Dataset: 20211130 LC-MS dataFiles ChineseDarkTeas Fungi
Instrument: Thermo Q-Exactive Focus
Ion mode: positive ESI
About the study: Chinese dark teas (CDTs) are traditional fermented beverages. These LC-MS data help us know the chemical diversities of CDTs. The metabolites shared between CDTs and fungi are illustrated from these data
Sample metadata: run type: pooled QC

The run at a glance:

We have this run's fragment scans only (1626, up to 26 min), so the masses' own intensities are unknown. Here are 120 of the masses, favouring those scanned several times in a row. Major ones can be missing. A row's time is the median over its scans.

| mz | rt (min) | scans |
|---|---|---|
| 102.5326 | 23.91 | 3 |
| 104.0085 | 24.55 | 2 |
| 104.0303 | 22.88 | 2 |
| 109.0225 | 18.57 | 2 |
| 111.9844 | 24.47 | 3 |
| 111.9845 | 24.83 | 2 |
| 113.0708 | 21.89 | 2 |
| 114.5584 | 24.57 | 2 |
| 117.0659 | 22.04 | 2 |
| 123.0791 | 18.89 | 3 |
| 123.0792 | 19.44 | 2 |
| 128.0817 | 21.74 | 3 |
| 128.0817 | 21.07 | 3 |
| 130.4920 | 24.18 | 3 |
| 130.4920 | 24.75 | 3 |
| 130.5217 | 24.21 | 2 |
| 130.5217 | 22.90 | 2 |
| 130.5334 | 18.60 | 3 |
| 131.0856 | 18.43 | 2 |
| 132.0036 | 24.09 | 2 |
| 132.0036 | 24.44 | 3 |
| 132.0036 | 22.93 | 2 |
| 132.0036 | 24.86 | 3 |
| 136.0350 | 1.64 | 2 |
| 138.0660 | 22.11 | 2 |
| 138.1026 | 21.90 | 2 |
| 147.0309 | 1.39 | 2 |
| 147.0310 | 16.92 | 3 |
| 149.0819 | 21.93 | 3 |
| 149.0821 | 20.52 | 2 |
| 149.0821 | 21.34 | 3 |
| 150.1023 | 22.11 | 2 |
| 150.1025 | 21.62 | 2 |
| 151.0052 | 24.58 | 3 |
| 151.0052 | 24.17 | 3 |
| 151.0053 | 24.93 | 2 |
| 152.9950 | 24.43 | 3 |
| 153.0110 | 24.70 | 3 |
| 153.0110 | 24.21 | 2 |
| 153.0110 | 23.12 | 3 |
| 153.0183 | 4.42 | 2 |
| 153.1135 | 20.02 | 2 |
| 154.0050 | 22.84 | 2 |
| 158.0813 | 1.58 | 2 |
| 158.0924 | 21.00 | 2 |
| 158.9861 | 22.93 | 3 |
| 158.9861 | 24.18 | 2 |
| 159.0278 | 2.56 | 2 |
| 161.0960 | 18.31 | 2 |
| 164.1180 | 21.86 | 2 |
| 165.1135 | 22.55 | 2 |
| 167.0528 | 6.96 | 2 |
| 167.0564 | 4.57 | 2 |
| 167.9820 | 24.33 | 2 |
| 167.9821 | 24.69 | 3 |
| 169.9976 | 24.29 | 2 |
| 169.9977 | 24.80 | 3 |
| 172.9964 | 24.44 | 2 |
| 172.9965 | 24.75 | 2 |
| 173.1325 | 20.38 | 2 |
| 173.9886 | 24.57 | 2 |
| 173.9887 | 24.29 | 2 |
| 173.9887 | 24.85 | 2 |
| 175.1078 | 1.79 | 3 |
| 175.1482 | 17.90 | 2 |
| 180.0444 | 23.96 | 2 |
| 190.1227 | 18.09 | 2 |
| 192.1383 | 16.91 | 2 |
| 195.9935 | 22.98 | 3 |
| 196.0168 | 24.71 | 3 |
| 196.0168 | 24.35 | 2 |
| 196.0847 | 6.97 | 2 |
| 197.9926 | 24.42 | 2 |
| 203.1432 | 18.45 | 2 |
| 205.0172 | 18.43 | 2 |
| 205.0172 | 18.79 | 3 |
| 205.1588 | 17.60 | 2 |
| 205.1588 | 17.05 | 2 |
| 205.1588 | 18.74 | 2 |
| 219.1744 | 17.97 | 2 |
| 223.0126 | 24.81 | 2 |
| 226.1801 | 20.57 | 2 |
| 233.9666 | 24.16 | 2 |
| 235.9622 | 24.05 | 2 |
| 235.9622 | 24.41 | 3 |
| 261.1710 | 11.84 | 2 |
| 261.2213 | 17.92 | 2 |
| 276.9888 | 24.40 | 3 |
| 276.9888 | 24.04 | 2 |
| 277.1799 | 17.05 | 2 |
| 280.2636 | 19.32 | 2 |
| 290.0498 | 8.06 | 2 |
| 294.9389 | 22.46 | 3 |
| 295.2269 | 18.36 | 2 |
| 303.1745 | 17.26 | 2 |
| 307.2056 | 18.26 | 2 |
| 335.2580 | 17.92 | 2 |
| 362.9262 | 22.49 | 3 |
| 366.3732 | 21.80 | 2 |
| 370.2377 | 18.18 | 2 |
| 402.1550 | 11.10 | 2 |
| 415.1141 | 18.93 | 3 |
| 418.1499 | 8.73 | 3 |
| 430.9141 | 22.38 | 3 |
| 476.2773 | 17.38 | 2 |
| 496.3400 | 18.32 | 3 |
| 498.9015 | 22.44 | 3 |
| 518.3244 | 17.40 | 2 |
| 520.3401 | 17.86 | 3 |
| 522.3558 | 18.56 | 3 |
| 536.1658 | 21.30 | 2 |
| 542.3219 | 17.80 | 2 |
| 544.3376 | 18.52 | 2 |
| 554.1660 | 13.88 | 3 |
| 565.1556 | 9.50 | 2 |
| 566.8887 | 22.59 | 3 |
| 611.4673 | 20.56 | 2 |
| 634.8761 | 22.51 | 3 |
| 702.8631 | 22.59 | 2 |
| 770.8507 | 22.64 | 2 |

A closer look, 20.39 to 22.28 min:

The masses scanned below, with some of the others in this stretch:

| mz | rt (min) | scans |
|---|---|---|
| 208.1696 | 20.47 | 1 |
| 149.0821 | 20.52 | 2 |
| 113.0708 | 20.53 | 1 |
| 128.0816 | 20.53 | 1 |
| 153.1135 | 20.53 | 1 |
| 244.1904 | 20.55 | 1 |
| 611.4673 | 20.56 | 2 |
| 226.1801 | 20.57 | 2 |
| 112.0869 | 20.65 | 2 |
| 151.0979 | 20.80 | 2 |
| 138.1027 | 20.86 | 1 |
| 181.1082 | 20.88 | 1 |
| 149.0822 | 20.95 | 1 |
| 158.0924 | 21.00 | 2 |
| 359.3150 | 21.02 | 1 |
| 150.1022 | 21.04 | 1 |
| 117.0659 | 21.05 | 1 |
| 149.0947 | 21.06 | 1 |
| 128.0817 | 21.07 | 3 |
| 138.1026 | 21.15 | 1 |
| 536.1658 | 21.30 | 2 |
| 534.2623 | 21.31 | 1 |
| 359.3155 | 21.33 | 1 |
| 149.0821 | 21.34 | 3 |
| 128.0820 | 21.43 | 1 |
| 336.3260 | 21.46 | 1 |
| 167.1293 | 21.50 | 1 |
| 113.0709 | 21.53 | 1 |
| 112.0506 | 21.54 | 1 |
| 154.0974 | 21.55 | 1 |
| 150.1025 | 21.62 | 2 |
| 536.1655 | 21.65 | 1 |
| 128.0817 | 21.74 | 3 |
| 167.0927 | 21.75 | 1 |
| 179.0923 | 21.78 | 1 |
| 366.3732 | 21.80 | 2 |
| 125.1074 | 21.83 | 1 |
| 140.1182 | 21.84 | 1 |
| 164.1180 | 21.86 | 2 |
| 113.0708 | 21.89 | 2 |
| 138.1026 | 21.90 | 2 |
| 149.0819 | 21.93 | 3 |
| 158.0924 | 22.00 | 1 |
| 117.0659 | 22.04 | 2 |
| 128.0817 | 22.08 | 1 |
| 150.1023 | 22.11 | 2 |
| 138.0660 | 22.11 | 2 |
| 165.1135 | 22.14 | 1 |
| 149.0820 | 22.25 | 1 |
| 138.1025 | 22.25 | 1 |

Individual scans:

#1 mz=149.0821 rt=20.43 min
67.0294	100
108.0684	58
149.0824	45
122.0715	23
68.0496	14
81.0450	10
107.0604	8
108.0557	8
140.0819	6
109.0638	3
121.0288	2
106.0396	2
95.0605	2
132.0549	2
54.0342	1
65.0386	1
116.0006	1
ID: Peaks explained: 122.0715 C6H8N3+, 108.0557 C5H6N3+, 107.0604 C6H7N2+, 81.0450 C4H5N2+, 68.0496 C4H6N+, 67.0294 C3H3N2+. Ion formula C7H9N4+; adduct and structure open.

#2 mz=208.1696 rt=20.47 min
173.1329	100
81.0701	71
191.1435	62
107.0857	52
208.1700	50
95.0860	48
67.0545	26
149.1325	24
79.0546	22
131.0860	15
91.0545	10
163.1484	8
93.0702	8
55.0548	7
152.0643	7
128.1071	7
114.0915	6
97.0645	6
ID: Assigned product ions: 173.1329 C13H17+, 81.0701 C6H9+. Ion formula C13H22NO+; adduct and structure open.

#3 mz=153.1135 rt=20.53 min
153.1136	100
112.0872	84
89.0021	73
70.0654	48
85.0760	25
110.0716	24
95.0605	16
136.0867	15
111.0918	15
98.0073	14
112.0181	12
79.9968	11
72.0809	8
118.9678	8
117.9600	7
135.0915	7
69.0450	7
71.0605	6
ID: Fragments: 136.0867 C7H10N3+, 112.0872 C5H10N3+, 110.0716 C5H8N3+, 95.0605 C5H7N2+, 85.0760 C4H9N2+, 70.0654 C4H8N+. Ion formula C7H13N4+; adduct and structure open.

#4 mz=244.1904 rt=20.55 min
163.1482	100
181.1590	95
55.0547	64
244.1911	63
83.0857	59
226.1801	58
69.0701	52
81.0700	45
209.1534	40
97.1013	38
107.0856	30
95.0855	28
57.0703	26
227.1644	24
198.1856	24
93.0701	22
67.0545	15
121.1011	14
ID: Fragments: 226.1801 C13H24NO2+, 181.1590 C12H21O+, 163.1482 C12H19+, 83.0857 C6H11+, 69.0701 C5H9+, 55.0547 C4H7+. Ion formula C13H26NO3+; adduct and structure open.
Chance of each structure for C13H25NO3 [M+H]+:
- 13-amino-13-oxotridecanoic acid, NC(=O)CCCCCCCCCCCC(=O)O (in silico) 0.11
- something else 0.89

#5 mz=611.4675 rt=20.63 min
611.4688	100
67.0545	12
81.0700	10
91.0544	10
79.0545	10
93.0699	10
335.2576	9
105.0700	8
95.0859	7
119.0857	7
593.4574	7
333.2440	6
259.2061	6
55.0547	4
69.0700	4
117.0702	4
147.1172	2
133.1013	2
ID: Peaks explained: 105.0700 C8H9+, 93.0699 C7H9+, 91.0544 C7H7+, 81.0700 C6H9+, 79.0545 C6H7+, 67.0545 C5H7+. Ion formula C39H63O5+; adduct and structure open.

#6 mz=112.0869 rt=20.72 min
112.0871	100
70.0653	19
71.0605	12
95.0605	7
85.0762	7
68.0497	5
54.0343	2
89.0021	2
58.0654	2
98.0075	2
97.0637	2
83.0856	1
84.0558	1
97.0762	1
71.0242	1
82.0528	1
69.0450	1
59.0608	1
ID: Assigned ions: 95.0605 C5H7N2+, 71.0605 C3H7N2+, 70.0653 C4H8N+. Ion formula C5H10N3+; adduct and structure open.

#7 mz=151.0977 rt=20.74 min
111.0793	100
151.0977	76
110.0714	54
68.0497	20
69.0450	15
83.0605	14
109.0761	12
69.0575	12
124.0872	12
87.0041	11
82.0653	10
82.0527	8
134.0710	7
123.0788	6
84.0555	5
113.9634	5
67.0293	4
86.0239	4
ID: Assigned ions: 124.0872 C6H10N3+, 110.0714 C5H8N3+, 109.0761 C6H9N2+, 83.0605 C4H7N2+, 69.0450 C3H5N2+, 68.0497 C4H6N+. Ion formula C7H11N4+; adduct and structure open.

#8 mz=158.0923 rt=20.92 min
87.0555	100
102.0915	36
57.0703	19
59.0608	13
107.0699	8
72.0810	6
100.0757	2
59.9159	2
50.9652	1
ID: Assigned ions: 102.0915 C5H12NO+, 87.0555 C3H7N2O+, 72.0810 C4H10N+, 59.0608 C2H7N2+, 57.0703 C4H9+. Ion formula C6H12N3O2+; adduct and structure open.

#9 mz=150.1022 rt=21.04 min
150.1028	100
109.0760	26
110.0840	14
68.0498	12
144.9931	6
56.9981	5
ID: Peaks explained: 109.0760 C6H9N2+, 68.0498 C4H6N+. Ion formula C8H12N3+; adduct and structure open.

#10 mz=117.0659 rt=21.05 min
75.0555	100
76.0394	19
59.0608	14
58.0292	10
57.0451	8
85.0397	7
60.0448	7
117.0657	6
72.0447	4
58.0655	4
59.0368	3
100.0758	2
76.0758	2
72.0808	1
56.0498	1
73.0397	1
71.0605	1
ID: Assigned ions: 76.0394 C2H6NO2+, 75.0555 C2H7N2O+, 59.0608 C2H7N2+, 58.0292 C2H4NO+. Likely formula C4H8N2O2 ([M+H]+, ion C4H9N2O2+).
Chance of each structure for C4H8N2O2 [M+H]+:
- N-[(Z)-methoxyiminomethyl]acetamide, CON=CNC(C)=O 0.08
- CC(=O)NNC(C)=O 0.07
- methyl N'-acetylcarbamimidate, COC(N)=NC(C)=O 0.05
- something else 0.80

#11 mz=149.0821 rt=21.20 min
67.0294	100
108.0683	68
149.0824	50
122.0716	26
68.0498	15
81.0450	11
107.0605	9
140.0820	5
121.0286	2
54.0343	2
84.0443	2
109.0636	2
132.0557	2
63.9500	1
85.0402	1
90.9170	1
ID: Peaks explained: 122.0716 C6H8N3+, 81.0450 C4H5N2+, 68.0498 C4H6N+, 67.0294 C3H3N2+. Ion formula C7H9N4+; adduct and structure open.

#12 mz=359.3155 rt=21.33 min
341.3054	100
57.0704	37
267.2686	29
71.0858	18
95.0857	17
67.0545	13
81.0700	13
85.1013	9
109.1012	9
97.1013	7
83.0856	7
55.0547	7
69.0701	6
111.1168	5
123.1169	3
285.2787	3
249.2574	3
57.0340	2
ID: Neutral losses: H2O (water) to 341.3054. C21H42O4, seen as [M+H]+: MG 18:0. The spectrum gives chain length, not branching or attachment site. Class: monoacylglycerol.

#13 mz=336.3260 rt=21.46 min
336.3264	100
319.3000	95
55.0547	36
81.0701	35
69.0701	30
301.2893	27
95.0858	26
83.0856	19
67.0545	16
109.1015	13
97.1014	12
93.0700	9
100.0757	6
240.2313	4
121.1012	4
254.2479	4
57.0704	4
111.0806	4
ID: Assigned ions: 319.3000 C22H39O+, 81.0701 C6H9+, 69.0701 C5H9+, 55.0547 C4H7+. Ion formula C22H42NO+; adduct and structure open.

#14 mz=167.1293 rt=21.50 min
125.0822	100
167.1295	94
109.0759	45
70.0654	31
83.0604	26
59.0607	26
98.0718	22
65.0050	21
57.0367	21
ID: Ion formula C8H15N4+; adduct and structure open.
Chance of each structure for C8H14N4 [M+H]+:
- 4,6-dimethyl-N-propan-2-yl-1,3,5-triazin-2-amine, Cc1nc(C)nc(NC(C)C)n1 0.24
- 4,6-dimethyl-N-propyl-1,3,5-triazin-2-amine, CCCNc1nc(C)nc(C)n1 0.08
- something else 0.68

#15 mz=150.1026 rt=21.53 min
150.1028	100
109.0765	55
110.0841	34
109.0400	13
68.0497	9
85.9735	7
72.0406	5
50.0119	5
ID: Assigned ions: 109.0765 C6H9N2+, 68.0497 C4H6N+. Ion formula C8H12N3+; adduct and structure open.

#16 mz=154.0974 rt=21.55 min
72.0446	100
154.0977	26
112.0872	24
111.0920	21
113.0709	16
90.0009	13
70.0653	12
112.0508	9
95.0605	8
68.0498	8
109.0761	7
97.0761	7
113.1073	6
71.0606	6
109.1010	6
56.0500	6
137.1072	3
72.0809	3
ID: Fragment formulas: 113.0709 C5H9N2O+, 112.0872 C5H10N3+, 111.0920 C6H11N2+, 72.0446 C3H6NO+. Ion formula C7H12N3O+; adduct and structure open.

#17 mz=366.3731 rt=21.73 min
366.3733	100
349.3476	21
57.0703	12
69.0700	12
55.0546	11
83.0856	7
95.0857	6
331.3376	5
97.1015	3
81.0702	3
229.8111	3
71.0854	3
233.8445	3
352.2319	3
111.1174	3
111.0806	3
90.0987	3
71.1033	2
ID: Assigned ions: 349.3476 C24H45O+, 69.0700 C5H9+, 57.0703 C4H9+, 55.0546 C4H7+. Ion formula C24H48NO+; adduct and structure open.

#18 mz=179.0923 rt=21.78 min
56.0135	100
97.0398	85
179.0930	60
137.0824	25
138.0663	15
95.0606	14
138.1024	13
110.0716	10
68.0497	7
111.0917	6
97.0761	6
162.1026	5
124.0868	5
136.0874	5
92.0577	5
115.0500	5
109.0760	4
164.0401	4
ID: Fragment formulas: 138.0663 C6H8N3O+, 137.0824 C6H9N4+, 97.0398 C4H5N2O+, 56.0135 C2H2NO+. Ion formula C8H11N4O+; adduct and structure open.

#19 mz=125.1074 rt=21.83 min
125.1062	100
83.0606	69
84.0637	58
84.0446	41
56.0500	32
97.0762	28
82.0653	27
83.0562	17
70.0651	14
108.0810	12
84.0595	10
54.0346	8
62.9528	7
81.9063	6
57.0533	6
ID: Ion formula C7H13N2+; adduct and structure open.

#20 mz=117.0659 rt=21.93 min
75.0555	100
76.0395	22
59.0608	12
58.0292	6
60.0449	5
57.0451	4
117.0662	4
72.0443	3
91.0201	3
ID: Fragments: 76.0395 C2H6NO2+, 75.0555 C2H7N2O+, 59.0608 C2H7N2+, 58.0292 C2H4NO+. Likely formula C4H8N2O2 ([M+H]+, ion C4H9N2O2+).
Chance of each structure for C4H8N2O2 [M+H]+:
- N-[(Z)-methoxyiminomethyl]acetamide, CON=CNC(C)=O 0.08
- CC(=O)NNC(C)=O 0.07
- methyl N'-acetylcarbamimidate, COC(N)=NC(C)=O 0.05
- something else 0.80

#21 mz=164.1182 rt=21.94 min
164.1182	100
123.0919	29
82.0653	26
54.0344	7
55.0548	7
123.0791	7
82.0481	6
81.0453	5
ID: Assigned product ions: 123.0919 C7H11N2+, 82.0653 C5H8N+, 55.0548 C4H7+, 54.0344 C3H4N+. Ion formula C9H14N3+; adduct and structure open.

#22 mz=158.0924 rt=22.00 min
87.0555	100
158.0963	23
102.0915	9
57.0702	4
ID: Peaks explained: 102.0915 C5H12NO+, 87.0555 C3H7N2O+, 57.0702 C4H9+. Ion formula C6H12N3O2+; adduct and structure open.

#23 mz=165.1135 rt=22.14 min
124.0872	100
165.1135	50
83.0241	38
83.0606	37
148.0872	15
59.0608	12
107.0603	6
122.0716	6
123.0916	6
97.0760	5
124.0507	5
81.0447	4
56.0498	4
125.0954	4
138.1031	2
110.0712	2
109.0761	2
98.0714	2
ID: Assigned product ions: 148.0872 C8H10N3+, 124.0872 C6H10N3+, 83.0606 C4H7N2+, 59.0608 C2H7N2+. Ion formula C8H13N4+; adduct and structure open.

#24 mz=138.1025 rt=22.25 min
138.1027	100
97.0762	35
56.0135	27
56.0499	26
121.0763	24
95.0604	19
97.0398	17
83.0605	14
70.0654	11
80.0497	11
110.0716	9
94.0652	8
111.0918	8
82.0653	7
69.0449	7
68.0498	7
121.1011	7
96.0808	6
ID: Assigned ions: 121.0763 C7H9N2+, 97.0762 C5H9N2+, 56.0499 C3H6N+. Ion formula C7H12N3+; adduct and structure open.

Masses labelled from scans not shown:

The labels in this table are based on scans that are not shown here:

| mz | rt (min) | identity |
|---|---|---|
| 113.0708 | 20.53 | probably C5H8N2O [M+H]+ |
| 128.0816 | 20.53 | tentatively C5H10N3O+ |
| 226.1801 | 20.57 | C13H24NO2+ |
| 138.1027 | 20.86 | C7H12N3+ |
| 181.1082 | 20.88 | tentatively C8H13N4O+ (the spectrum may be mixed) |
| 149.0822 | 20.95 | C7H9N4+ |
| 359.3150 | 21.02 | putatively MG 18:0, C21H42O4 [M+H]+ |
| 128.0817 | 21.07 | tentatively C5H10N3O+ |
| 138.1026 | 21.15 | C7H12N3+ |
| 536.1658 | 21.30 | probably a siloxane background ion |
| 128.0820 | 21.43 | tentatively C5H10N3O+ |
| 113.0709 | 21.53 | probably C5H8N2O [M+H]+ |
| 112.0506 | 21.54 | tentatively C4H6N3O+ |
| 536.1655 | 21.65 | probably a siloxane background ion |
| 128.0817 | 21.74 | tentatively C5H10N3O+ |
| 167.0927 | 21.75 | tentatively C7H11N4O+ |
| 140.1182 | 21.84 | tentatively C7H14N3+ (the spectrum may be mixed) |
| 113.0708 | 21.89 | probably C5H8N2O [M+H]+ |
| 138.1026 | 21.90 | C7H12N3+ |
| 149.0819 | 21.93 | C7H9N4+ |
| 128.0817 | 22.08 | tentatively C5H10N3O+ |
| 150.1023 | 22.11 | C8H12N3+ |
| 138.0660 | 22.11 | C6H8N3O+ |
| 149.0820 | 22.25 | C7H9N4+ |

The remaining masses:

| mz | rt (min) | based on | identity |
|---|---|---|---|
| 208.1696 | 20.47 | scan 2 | C13H22NO+ |
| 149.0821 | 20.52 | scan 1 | C7H9N4+ |
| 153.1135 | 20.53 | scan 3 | C7H13N4+ |
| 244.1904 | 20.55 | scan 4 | C13H26NO3+ |
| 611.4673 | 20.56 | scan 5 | C39H63O5+ |
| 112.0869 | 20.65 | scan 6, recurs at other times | C5H10N3+ (perhaps background, or a peak's tail) |
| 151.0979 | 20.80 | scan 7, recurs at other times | C7H11N4+ (perhaps background, or a peak's tail) |
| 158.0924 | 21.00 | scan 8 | C6H12N3O2+ |
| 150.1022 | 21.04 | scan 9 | C8H12N3+ |
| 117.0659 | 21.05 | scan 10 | probably C4H8N2O2 [M+H]+ |
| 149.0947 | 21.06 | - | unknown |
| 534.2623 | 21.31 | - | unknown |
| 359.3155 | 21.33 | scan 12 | putatively MG 18:0, C21H42O4 [M+H]+ |
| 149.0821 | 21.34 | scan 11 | C7H9N4+ |
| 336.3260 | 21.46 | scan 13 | C22H42NO+ |
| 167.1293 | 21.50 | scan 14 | C8H15N4+ |
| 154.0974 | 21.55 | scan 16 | C7H12N3O+ |
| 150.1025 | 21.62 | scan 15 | C8H12N3+ |
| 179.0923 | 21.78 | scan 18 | C8H11N4O+ |
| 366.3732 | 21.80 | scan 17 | C24H48NO+ |
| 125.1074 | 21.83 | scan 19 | C7H13N2+ |
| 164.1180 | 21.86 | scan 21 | C9H14N3+ |
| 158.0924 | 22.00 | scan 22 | C6H12N3O2+ |
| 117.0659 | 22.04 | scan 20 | probably C4H8N2O2 [M+H]+ |
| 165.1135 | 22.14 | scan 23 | C8H13N4+ |
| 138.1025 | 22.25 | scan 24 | C7H12N3+ |